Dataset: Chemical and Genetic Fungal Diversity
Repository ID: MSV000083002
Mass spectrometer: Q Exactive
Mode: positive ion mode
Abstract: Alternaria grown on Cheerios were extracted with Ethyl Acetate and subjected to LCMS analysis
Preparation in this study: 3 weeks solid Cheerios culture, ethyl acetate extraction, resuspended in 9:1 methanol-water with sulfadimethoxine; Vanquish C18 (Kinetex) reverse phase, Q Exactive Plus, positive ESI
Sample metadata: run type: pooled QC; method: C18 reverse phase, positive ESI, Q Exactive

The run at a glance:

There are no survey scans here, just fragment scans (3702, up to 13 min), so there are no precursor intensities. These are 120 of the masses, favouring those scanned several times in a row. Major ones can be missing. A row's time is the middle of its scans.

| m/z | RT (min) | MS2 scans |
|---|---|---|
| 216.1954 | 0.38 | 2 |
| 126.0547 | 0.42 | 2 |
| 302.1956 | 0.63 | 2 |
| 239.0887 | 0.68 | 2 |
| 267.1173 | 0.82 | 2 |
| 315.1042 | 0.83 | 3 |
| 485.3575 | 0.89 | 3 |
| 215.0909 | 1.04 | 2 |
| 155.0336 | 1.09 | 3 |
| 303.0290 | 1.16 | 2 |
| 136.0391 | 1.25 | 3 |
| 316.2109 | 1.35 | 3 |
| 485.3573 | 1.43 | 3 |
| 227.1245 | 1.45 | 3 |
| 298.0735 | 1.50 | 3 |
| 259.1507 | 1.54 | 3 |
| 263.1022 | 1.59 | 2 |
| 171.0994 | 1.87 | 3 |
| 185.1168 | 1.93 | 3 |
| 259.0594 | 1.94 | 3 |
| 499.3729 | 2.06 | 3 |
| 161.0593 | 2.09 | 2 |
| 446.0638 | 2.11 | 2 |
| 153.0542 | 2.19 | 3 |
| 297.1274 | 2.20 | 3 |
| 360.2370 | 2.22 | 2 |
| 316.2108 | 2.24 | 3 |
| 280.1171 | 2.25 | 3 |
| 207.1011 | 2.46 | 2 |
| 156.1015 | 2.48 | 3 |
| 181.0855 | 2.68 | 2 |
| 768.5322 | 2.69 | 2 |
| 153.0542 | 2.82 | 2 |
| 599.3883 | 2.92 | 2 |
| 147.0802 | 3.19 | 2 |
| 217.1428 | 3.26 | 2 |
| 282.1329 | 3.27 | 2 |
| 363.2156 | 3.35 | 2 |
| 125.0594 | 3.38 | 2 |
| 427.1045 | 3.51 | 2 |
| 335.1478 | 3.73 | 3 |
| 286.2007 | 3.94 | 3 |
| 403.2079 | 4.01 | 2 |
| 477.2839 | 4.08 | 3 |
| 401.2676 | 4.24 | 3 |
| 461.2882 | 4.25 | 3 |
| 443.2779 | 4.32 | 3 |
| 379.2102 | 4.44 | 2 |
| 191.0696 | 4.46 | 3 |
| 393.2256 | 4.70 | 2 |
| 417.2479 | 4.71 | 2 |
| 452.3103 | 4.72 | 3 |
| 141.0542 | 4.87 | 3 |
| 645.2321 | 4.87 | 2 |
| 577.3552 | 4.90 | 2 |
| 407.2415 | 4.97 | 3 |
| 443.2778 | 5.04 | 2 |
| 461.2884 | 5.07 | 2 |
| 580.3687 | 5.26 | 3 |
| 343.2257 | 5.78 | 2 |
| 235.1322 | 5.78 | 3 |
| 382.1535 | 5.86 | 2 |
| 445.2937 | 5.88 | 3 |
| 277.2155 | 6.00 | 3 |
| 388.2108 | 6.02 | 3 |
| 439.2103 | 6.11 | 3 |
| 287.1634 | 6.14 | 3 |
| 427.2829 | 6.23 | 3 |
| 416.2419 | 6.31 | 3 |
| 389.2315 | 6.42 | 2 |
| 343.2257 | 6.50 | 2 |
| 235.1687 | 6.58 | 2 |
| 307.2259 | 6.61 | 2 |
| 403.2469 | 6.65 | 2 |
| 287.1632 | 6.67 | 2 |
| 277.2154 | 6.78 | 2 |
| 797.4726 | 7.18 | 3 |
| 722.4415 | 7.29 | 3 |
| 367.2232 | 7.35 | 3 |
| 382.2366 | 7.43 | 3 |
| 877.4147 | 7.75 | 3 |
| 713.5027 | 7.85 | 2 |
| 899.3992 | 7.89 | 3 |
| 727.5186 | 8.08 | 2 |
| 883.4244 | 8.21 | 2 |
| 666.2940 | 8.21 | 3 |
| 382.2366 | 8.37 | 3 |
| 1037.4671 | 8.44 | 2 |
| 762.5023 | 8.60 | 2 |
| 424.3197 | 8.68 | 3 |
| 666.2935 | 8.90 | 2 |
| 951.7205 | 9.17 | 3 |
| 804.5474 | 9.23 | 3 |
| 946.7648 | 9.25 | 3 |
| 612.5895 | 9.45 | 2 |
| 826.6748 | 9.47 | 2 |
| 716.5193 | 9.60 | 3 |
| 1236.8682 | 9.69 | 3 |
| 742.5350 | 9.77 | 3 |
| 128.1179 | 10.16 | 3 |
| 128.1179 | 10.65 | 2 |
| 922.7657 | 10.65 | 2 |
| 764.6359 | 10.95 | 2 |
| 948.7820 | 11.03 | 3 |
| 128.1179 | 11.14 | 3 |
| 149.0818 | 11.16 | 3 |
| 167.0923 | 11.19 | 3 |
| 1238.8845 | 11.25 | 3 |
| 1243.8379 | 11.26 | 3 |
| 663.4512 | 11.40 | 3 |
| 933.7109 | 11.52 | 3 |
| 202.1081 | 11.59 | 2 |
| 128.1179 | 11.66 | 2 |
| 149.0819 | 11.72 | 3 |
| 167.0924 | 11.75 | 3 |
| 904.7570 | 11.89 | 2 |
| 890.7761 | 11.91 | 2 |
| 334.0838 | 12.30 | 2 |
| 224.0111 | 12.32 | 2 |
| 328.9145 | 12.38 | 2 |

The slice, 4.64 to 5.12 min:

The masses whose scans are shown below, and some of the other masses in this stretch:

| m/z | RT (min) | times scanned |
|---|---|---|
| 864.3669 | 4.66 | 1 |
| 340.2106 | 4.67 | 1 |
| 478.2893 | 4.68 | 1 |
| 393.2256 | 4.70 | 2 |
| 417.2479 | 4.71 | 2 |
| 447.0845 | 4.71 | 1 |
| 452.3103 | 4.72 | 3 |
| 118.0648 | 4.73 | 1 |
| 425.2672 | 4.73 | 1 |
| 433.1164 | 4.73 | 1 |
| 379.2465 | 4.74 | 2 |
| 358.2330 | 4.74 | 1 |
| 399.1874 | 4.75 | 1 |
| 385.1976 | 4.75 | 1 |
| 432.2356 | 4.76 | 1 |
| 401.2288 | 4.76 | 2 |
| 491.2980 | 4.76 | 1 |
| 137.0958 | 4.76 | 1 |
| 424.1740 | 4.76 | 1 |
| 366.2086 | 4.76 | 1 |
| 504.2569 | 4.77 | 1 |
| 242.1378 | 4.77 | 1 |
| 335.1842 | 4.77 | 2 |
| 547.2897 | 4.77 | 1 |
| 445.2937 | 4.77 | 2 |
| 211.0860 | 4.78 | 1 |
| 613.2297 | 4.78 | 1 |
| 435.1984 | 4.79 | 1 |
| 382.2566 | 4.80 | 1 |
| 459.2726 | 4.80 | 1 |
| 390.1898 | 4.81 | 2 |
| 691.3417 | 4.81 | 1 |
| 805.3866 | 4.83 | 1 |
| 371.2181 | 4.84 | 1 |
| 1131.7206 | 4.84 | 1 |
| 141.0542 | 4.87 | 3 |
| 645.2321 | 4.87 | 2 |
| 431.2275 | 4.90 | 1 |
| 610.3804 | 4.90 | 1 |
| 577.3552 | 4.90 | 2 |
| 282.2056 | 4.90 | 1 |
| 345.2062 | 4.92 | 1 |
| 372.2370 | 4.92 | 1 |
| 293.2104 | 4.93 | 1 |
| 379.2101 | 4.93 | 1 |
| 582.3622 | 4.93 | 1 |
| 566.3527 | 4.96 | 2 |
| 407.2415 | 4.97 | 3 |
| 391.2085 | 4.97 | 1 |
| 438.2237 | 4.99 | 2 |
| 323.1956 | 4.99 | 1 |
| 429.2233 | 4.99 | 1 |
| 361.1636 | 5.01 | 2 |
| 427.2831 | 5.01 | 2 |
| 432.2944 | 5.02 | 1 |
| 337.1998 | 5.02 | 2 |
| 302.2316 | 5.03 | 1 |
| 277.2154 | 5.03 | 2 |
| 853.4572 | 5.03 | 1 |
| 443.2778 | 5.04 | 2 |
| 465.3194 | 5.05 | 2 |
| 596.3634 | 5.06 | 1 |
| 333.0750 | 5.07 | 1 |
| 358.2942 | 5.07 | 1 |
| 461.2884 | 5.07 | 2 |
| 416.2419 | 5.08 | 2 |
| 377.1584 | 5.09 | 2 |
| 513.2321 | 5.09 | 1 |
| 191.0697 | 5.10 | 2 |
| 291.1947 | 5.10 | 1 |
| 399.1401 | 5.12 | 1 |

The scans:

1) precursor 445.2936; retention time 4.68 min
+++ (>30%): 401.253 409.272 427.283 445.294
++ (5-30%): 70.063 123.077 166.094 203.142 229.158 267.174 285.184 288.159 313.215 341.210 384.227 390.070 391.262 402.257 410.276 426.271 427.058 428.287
Likely formula C27H40O5 ([M+H]+, ion C27H41O5+). Confidence 0.83.
Peak formulas, by exact mass: 445.294 C27H41O5+ precursor; 427.283 C27H39O4+; 409.272 C27H37O3+; 391.262 C27H35O2+; 341.210 C22H29O3+; 313.215 C21H29O2+; 285.184 C19H25O2+; 267.174 C19H23O+; 229.158 C16H21O+; 203.142 C14H19O+

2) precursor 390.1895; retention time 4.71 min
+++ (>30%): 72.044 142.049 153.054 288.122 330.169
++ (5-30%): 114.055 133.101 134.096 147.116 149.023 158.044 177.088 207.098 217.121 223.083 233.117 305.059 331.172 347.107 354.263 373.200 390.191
Likely formula C21H27NO6 ([M+H]+, ion C21H28NO6+). Confidence 0.89.
Peak formulas, by exact mass: 390.191 C21H28NO6+ precursor; 330.169 C19H24NO4+; 288.122 C16H18NO4+; 233.117 C14H17O3+; 217.121 C14H17O2+; 158.044 C6H8NO4+; 153.054 C8H9O3+; 149.023 C8H5O3+; 147.116 C11H15+; 142.049 C6H8NO3+; 134.096 C9H12N+; 133.101 C10H13+; 114.055 C5H8NO2+; 72.044 C3H6NO+

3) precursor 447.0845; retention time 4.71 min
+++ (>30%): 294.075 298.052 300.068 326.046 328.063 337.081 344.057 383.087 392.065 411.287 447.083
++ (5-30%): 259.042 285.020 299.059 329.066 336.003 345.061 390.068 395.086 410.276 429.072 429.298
Likely formula C20H18N2O8S ([M+H]+, ion C20H19N2O8S+). Confidence 0.81.
Peak formulas, by exact mass: 447.083 C20H19N2O8S+ precursor; 395.086 C20H15N2O7+; 392.065 C17H16N2O7S+•; 383.087 C19H15N2O7+; 344.057 C17H14NO5S+; 337.081 C18H13N2O5+; 336.003 C13H8N2O7S+•; 328.063 C17H14NO4S+; 326.046 C14H14O7S+•; 300.068 C16H14NO3S+; 299.059 C13H15O6S+; 298.052 C16H12NO3S+; 294.075 C17H12NO4+; 285.020 C15H9O4S+; 259.042 C14H11O3S+

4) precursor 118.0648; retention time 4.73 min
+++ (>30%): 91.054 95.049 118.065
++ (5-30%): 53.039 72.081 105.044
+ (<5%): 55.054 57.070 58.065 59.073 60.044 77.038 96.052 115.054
Ion formula C8H8N+; adduct and structure open.

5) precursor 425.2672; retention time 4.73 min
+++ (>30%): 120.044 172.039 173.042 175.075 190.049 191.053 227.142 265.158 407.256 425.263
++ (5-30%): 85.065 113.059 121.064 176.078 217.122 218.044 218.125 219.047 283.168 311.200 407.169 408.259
Best ion formula, uncertain: C27H37O4+. A better scan would help confirm this.

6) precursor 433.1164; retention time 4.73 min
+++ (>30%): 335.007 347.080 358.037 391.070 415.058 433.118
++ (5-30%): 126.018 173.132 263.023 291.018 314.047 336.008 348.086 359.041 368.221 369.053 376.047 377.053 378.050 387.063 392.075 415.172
Precursor loses C3H6 to 391.070, C4H8 to 377.053. Small ions: 173.132 C13H17+, 126.018 C5H4NO3+. Formula candidates: C19H21N4O6S+ 0.21.

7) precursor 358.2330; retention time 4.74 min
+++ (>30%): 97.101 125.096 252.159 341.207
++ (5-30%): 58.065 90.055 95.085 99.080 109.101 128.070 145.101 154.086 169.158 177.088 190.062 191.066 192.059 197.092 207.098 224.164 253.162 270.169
Best ion formula, uncertain: C17H32N3O5+. A better scan would help confirm this. Confidence 0.81.
Peak formulas, by exact mass: 341.207 C17H29N2O5+; 270.169 C14H24NO4+; 252.159 C14H22NO3+; 224.164 C13H22NO2+; 197.092 C9H13N2O3+; 190.062 C11H10O3+•; 169.158 C11H21O+; 154.086 C8H12NO2+; 145.101 C11H13+; 128.070 C6H10NO2+; 125.096 C8H13O+; 109.101 C8H13+; 99.080 C6H11O+; 97.101 C7H13+; 95.085 C7H11+; 90.055 C3H8NO2+; 58.065 C3H8N+

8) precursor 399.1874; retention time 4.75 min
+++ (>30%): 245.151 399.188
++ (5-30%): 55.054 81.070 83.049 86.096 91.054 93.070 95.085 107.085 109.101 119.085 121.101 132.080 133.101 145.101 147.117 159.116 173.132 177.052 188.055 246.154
Small ions: 173.132 C13H17+, 159.116 C12H15+, 147.117 C11H15+, 145.101 C11H13+, 133.101 C10H13+, 132.080 C9H10N+, 121.101 C9H13+, 119.085 C9H11+, 109.101 C8H13+, 107.085 C8H11+, 95.085 C7H11+, 93.070 C7H9+, 91.054 C7H7+, 86.096 C5H12N+, 83.049 C5H7O+, 81.070 C6H9+, 55.054 C4H7+.

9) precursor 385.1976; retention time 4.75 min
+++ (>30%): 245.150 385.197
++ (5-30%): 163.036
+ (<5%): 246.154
Likely formula C21H30O5 ([M+Na]+, ion C21H30NaO5+). Confidence 0.71.
Peak formulas, by exact mass: 385.197 C21H30NaO5+ precursor; 245.150 C14H22NaO2+; 163.036 C7H8NaO3+
Candidates for C21H30O5 [M+Na]+, with the chance of each: 0.06 Talarolutin A, CC1CC(=O)C2=C(O1)OC1(C)CCC3C(C)(C)C(O)CC(=O)C3(C)C1C2; 0.04 CC1CC(=O)C2=C(O1)OC1(C)CCC3(O)C(C)(C)CCC(=O)C3(C)C1C2; 0.90 not listed

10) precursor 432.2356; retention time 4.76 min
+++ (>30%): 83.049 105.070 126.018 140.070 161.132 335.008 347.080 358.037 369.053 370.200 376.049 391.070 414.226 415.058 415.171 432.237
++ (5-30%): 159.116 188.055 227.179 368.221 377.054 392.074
Best ion formula, uncertain: C24H34NO6+. A better scan would help confirm this. Confidence 0.71.
Peak formulas, by exact mass: 432.237 C24H34NO6+ precursor; 414.226 C24H32NO5+; 370.200 C22H28NO4+; 368.221 C23H30NO3+; 227.179 C17H23+; 188.055 C7H10NO5+; 161.132 C12H17+; 159.116 C12H15+; 140.070 C7H10NO2+; 126.018 C5H4NO3+; 105.070 C8H9+; 83.049 C5H7O+

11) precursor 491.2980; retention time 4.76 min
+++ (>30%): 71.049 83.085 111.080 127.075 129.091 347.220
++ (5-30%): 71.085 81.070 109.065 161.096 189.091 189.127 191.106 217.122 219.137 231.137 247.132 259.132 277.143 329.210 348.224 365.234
Best ion formula, uncertain: C28H43O7+. Confidence 0.81.
Peak formulas, by exact mass: 347.220 C21H31O4+; 329.210 C21H29O3+; 277.143 C16H21O4+; 259.132 C16H19O3+; 247.132 C15H19O3+; 231.137 C15H19O2+; 219.137 C14H19O2+; 217.122 C14H17O2+; 191.106 C12H15O2+; 189.127 C13H17O+; 189.091 C12H13O2+; 161.096 C11H13O+; 129.091 C7H13O2+; 127.075 C7H11O2+; 111.080 C7H11O+; 109.065 C7H9O+; 83.085 C6H11+; 81.070 C6H9+; 71.085 C5H11+; 71.049 C4H7O+

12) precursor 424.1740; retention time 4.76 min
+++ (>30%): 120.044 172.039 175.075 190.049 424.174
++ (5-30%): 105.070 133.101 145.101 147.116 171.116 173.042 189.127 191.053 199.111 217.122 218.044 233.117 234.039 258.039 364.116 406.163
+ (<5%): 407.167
Likely formula C24H25NO6 ([M+H]+, ion C24H26NO6+). Confidence 0.89.
Peak formulas, by exact mass: 424.174 C24H26NO6+ precursor; 406.163 C24H24NO5+; 364.116 C21H18NO5+; 258.039 C13H8NO5+; 234.039 C11H8NO5+; 233.117 C14H17O3+; 218.044 C11H8NO4+; 217.122 C14H17O2+; 199.111 C14H15O+; 190.049 C10H8NO3+; 189.127 C13H17O+; 175.075 C11H11O2+; 172.039 C10H6NO2+; 171.116 C13H15+; 147.116 C11H15+; 145.101 C11H13+; 133.101 C10H13+; 120.044 C7H6NO+; 105.070 C8H9+

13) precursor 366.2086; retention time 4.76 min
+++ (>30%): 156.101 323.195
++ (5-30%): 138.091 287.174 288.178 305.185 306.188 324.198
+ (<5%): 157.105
Small ions: 156.101 C8H14NO2+, 138.091 C8H12NO+.

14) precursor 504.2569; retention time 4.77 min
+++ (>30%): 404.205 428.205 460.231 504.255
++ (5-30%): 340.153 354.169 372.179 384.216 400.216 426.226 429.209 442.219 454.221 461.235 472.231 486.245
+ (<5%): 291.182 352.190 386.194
Precursor loses CH4O to 472.231.

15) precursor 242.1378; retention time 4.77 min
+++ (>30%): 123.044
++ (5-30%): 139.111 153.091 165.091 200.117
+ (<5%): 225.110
Likely formula C12H16O4 ([M+NH4]+, ion C12H20NO4+). Confidence 0.97.
Peak formulas, by exact mass: 165.091 C10H13O2+; 153.091 C9H13O2+; 139.111 C9H15O+; 123.044 C7H7O2+

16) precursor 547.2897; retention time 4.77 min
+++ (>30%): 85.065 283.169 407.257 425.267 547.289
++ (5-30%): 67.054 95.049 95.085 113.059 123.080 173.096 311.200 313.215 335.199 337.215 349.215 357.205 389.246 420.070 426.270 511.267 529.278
Best ion formula, uncertain: C30H43O9+. Confidence 0.59.
Peak formulas, by exact mass: 547.289 C30H43O9+ precursor; 529.278 C30H41O8+; 511.267 C30H39O7+; 425.267 C27H37O4+; 407.257 C27H35O3+; 389.246 C27H33O2+; 357.205 C22H29O4+; 349.215 C24H29O2+; 337.215 C23H29O2+; 335.199 C23H27O2+; 313.215 C21H29O2+; 311.200 C21H27O2+; 283.169 C19H23O2+; 173.096 C12H13O+; 123.080 C8H11O+; 113.059 C6H9O2+; 95.085 C7H11+; 95.049 C6H7O+; 85.065 C5H9O+; 67.054 C5H7+

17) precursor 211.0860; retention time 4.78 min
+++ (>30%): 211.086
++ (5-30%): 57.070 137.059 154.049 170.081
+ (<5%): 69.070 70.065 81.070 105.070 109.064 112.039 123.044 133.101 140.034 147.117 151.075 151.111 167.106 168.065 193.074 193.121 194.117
Best ion formula, uncertain: C13H11N2O+. The call may need more than this one scan.

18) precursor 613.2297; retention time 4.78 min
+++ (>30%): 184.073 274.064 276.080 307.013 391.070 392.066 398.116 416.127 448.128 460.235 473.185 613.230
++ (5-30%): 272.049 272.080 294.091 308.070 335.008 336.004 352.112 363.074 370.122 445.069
No annotation.

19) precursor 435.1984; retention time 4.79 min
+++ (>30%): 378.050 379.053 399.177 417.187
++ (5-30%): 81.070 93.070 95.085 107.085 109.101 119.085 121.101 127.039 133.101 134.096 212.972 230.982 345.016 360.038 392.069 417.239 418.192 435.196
Best ion formula, uncertain: C21H32NaO8+. Confidence 0.82.
Peak formulas, by exact mass: 435.196 C21H32NaO8+ precursor; 417.187 C21H30NaO7+; 133.101 C10H13+; 127.039 C6H7O3+; 121.101 C9H13+; 119.085 C9H11+; 109.101 C8H13+; 107.085 C8H11+; 95.085 C7H11+; 93.070 C7H9+; 81.070 C6H9+

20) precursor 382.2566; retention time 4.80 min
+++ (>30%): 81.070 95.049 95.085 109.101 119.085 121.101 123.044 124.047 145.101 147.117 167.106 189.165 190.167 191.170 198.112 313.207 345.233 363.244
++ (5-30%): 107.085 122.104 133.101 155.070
Best ion formula, uncertain: C21H36NO5+. A better scan would help confirm this. Confidence 0.71.
Peak formulas, by exact mass: 198.112 C10H16NO3+; 167.106 C10H15O2+; 155.070 C8H11O3+; 147.117 C11H15+; 145.101 C11H13+; 133.101 C10H13+; 123.044 C7H7O2+; 121.101 C9H13+; 119.085 C9H11+; 109.101 C8H13+; 107.085 C8H11+; 95.085 C7H11+; 95.049 C6H7O+; 81.070 C6H9+

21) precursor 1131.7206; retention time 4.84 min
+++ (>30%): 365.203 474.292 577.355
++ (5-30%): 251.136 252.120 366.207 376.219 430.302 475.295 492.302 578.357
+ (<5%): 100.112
Ion formula C56H100N8NaO14+; adduct and structure open. Confidence 0.94. Likely class: Carboxylic acids and derivatives.
Peak formulas, by exact mass: 100.112 C6H14N+

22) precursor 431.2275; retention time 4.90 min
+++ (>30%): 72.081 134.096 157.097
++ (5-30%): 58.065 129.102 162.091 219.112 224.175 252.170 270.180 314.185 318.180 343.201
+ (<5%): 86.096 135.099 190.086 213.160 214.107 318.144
Best ion formula, uncertain: C22H31N4O5+. Confidence 0.63.
Peak formulas, by exact mass: 343.201 C20H27N2O3+; 318.180 C17H24N3O3+; 318.144 C16H20N3O4+; 314.185 C18H24N3O2+; 270.180 C13H24N3O3+; 252.170 C13H22N3O2+; 224.175 C12H22N3O+; 219.112 C12H15N2O2+; 214.107 C10H16NO4+; 213.160 C11H21N2O2+; 190.086 C11H12NO2+; 162.091 C10H12NO+; 157.097 C7H13N2O2+; 134.096 C9H12N+; 129.102 C6H13N2O+; 86.096 C5H12N+; 72.081 C4H10N+; 58.065 C3H8N+

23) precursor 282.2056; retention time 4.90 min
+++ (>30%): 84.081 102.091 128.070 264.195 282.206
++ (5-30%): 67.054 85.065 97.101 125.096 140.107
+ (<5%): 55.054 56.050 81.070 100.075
Likely formula C16H27NO3 ([M+H]+, ion C16H28NO3+). Confidence 0.96. Likely class: Pyrrolidines.
Peak formulas, by exact mass: 282.206 C16H28NO3+ precursor; 264.195 C16H26NO2+; 140.107 C8H14NO+; 128.070 C6H10NO2+; 125.096 C8H13O+; 102.091 C5H12NO+; 100.075 C5H10NO+; 97.101 C7H13+; 85.065 C5H9O+; 84.081 C5H10N+; 81.070 C6H9+; 67.054 C5H7+; 56.050 C3H6N+; 55.054 C4H7+
Candidates for C16H27NO3 [M+H]+, with the chance of each: 0.25 CC=CCCCCC(=O)C(C)C(=O)N1CCCC1CO; 0.75 not listed

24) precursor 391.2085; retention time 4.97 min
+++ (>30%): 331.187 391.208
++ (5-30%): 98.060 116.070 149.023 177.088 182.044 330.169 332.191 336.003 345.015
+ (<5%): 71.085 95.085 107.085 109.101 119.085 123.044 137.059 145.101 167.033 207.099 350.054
Likely formula C20H32O6 ([M+Na]+, ion C20H32NaO6+). Confidence 0.93.
Peak formulas, by exact mass: 391.208 C20H32NaO6+ precursor; 331.187 C18H28NaO4+; 207.099 C10H16NaO3+; 177.088 C9H14NaO2+; 167.033 C8H7O4+; 149.023 C8H5O3+; 145.101 C11H13+; 137.059 C8H9O2+; 123.044 C7H7O2+; 119.085 C9H11+; 109.101 C8H13+; 107.085 C8H11+; 95.085 C7H11+; 71.085 C5H11+

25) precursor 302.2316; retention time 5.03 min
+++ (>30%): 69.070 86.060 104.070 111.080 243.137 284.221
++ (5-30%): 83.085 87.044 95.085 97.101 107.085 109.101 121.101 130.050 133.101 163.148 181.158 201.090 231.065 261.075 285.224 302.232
Likely formula C16H31NO4 ([M+H]+, ion C16H32NO4+). Confidence 0.96.
Peak formulas, by exact mass: 302.232 C16H32NO4+ precursor; 284.221 C16H30NO3+; 181.158 C12H21O+; 163.148 C12H19+; 133.101 C10H13+; 130.050 C5H8NO3+; 121.101 C9H13+; 111.080 C7H11O+; 109.101 C8H13+; 107.085 C8H11+; 104.070 C4H10NO2+; 97.101 C7H13+; 95.085 C7H11+; 87.044 C4H7O2+; 86.060 C4H8NO+; 83.085 C6H11+; 69.070 C5H9+

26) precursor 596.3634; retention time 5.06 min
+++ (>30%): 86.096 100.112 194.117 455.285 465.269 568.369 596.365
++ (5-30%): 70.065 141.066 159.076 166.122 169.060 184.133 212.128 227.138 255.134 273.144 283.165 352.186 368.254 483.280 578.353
Likely formula C29H49N5O8 ([M+H]+, ion C29H50N5O8+). Confidence 0.99. Likely class: Peptidomimetics.
Peak formulas, by exact mass: 596.365 C29H50N5O8+ precursor; 578.353 C29H48N5O7+; 568.369 C28H50N5O7+; 483.280 C23H39N4O7+; 465.269 C23H37N4O6+; 455.285 C22H39N4O6+; 368.254 C19H34N3O4+; 352.186 C17H26N3O5+; 283.165 C14H23N2O4+; 273.144 C12H21N2O5+; 255.134 C12H19N2O4+; 227.138 C11H19N2O3+; 212.128 C11H18NO3+; 194.117 C11H16NO2+; 184.133 C10H18NO2+; 169.060 C7H9N2O3+; 166.122 C10H16NO+; 159.076 C6H11N2O3+; 141.066 C6H9N2O2+; 100.112 C6H14N+; 86.096 C5H12N+; 70.065 C4H8N+
Candidates for C29H49N5O8 [M+H]+, with the chance of each: 0.07 CCC(C)C1NC(=O)C2CCCN2C(=O)C(CC(C)C)OC(=O)CCNC(=O)C(CO)NC(=O)C(C(C)C)N(C)C1=O (in silico); 0.05 CCC(C)C1NC(=O)C2CCCN2C(=O)C(C(C)CC)OC(=O)CCNC(=O)C(CO)NC(=O)C(C(C)C)N(C)C1=O (in silico); 0.88 not listed

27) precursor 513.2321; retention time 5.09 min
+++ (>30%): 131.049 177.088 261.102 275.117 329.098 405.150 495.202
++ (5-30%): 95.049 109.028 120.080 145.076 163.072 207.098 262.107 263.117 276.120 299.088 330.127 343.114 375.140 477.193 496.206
Small ions: 145.076 C9H9N2+, 120.080 C8H10N+, 109.028 C6H5O2+, 95.049 C6H7O+.

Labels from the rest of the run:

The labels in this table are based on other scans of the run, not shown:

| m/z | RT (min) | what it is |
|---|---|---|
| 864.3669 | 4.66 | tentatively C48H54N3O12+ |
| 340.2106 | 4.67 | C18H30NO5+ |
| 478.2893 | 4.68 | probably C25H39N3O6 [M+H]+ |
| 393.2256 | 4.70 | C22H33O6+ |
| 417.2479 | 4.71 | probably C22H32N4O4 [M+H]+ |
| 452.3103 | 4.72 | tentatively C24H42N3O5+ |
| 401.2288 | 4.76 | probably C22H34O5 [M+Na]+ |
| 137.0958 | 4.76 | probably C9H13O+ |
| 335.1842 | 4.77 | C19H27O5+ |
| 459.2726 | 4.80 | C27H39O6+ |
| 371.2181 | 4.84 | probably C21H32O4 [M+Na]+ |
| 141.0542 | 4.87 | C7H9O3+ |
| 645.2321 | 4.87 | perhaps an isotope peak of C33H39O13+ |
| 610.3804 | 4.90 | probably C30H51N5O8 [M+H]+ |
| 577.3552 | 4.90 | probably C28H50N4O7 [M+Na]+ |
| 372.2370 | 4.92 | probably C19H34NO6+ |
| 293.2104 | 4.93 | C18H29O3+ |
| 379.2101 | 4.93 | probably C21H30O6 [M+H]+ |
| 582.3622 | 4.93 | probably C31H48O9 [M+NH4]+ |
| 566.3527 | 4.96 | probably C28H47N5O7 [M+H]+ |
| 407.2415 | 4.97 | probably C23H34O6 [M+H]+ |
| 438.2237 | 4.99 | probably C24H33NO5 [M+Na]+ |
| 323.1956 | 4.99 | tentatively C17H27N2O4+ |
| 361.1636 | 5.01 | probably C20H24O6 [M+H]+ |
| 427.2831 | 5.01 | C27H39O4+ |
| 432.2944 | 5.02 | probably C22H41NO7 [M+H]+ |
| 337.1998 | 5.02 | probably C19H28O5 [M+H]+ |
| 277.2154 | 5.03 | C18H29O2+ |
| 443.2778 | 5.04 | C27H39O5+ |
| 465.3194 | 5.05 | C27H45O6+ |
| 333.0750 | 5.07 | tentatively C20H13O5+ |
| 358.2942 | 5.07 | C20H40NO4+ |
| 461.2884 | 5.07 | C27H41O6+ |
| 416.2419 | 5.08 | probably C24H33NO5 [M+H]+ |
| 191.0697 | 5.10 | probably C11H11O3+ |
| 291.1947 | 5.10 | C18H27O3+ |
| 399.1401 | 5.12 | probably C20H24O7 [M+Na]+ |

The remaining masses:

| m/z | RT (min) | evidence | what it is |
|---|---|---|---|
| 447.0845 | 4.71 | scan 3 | probably C20H18N2O8S [M+H]+ |
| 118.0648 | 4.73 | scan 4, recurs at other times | probably C8H8N+ (perhaps background, or a peak's tail) |
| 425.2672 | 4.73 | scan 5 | tentatively C27H37O4+ |
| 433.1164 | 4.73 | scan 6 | unlabelled |
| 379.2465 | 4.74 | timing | probably [M+H]+ of the molecule that gives 401.2288 (C22H34O5) |
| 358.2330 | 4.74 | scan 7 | tentatively C17H32N3O5+ |
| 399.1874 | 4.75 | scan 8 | unlabelled |
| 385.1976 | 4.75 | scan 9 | probably C21H30O5 [M+Na]+ |
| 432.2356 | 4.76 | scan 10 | tentatively C24H34NO6+ |
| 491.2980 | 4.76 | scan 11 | tentatively C28H43O7+ |
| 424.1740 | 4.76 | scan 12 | probably C24H25NO6 [M+H]+ |
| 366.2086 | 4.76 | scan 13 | unlabelled |
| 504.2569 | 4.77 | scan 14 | unlabelled |
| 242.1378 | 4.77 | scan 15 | probably C12H16O4 [M+NH4]+ |
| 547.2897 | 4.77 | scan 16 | tentatively C30H43O9+ |
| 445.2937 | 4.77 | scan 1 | probably C27H40O5 [M+H]+ |
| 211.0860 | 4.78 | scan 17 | tentatively C13H11N2O+ |
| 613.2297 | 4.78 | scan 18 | unlabelled |
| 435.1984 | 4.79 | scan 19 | tentatively C21H32NaO8+ |
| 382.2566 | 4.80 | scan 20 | tentatively C21H36NO5+ |
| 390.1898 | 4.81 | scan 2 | probably C21H27NO6 [M+H]+ |
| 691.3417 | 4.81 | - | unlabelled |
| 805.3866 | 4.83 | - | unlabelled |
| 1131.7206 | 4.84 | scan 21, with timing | probably [2M+Na]+ of the molecule that gives 577.3552 (C28H50N4O7) |
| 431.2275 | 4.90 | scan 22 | tentatively C22H31N4O5+ |
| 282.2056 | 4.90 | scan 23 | probably C16H27NO3 [M+H]+ |
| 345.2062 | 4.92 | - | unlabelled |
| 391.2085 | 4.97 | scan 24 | probably C20H32O6 [M+Na]+ |
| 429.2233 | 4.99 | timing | probably [M+Na]+ of the molecule that gives 407.2415 (C23H34O6) |
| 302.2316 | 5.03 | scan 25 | probably C16H31NO4 [M+H]+ |
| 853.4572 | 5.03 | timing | probably [2M+Na]+ of the molecule that gives 416.2419 (C24H33NO5) |
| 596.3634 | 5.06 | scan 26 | probably C29H49N5O8 [M+H]+ |
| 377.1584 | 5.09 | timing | probably [M+H]+ of the molecule that gives 399.1401 (C20H24O7) |
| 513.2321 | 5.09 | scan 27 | unlabelled |

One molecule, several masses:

- At 4.76 min, 2 masses probably come from one molecule, C22H34O5: 401.2288 [M+Na]+ and 379.2465 [M+H]+.
- At 4.90 min, 2 masses probably come from one molecule, C28H50N4O7: 577.3552 [M+Na]+ and 1131.7206 [2M+Na]+.
- At 4.97 min, 2 masses probably come from one molecule, C23H34O6: 407.2415 [M+H]+ and 429.2233 [M+Na]+.
- At 5.08 min, 2 masses probably come from one molecule, C24H33NO5: 416.2419 [M+H]+ and 853.4572 [2M+Na]+.
- At 5.12 min, 2 masses probably come from one molecule, C20H24O7: 399.1401 [M+Na]+ and 377.1584 [M+H]+.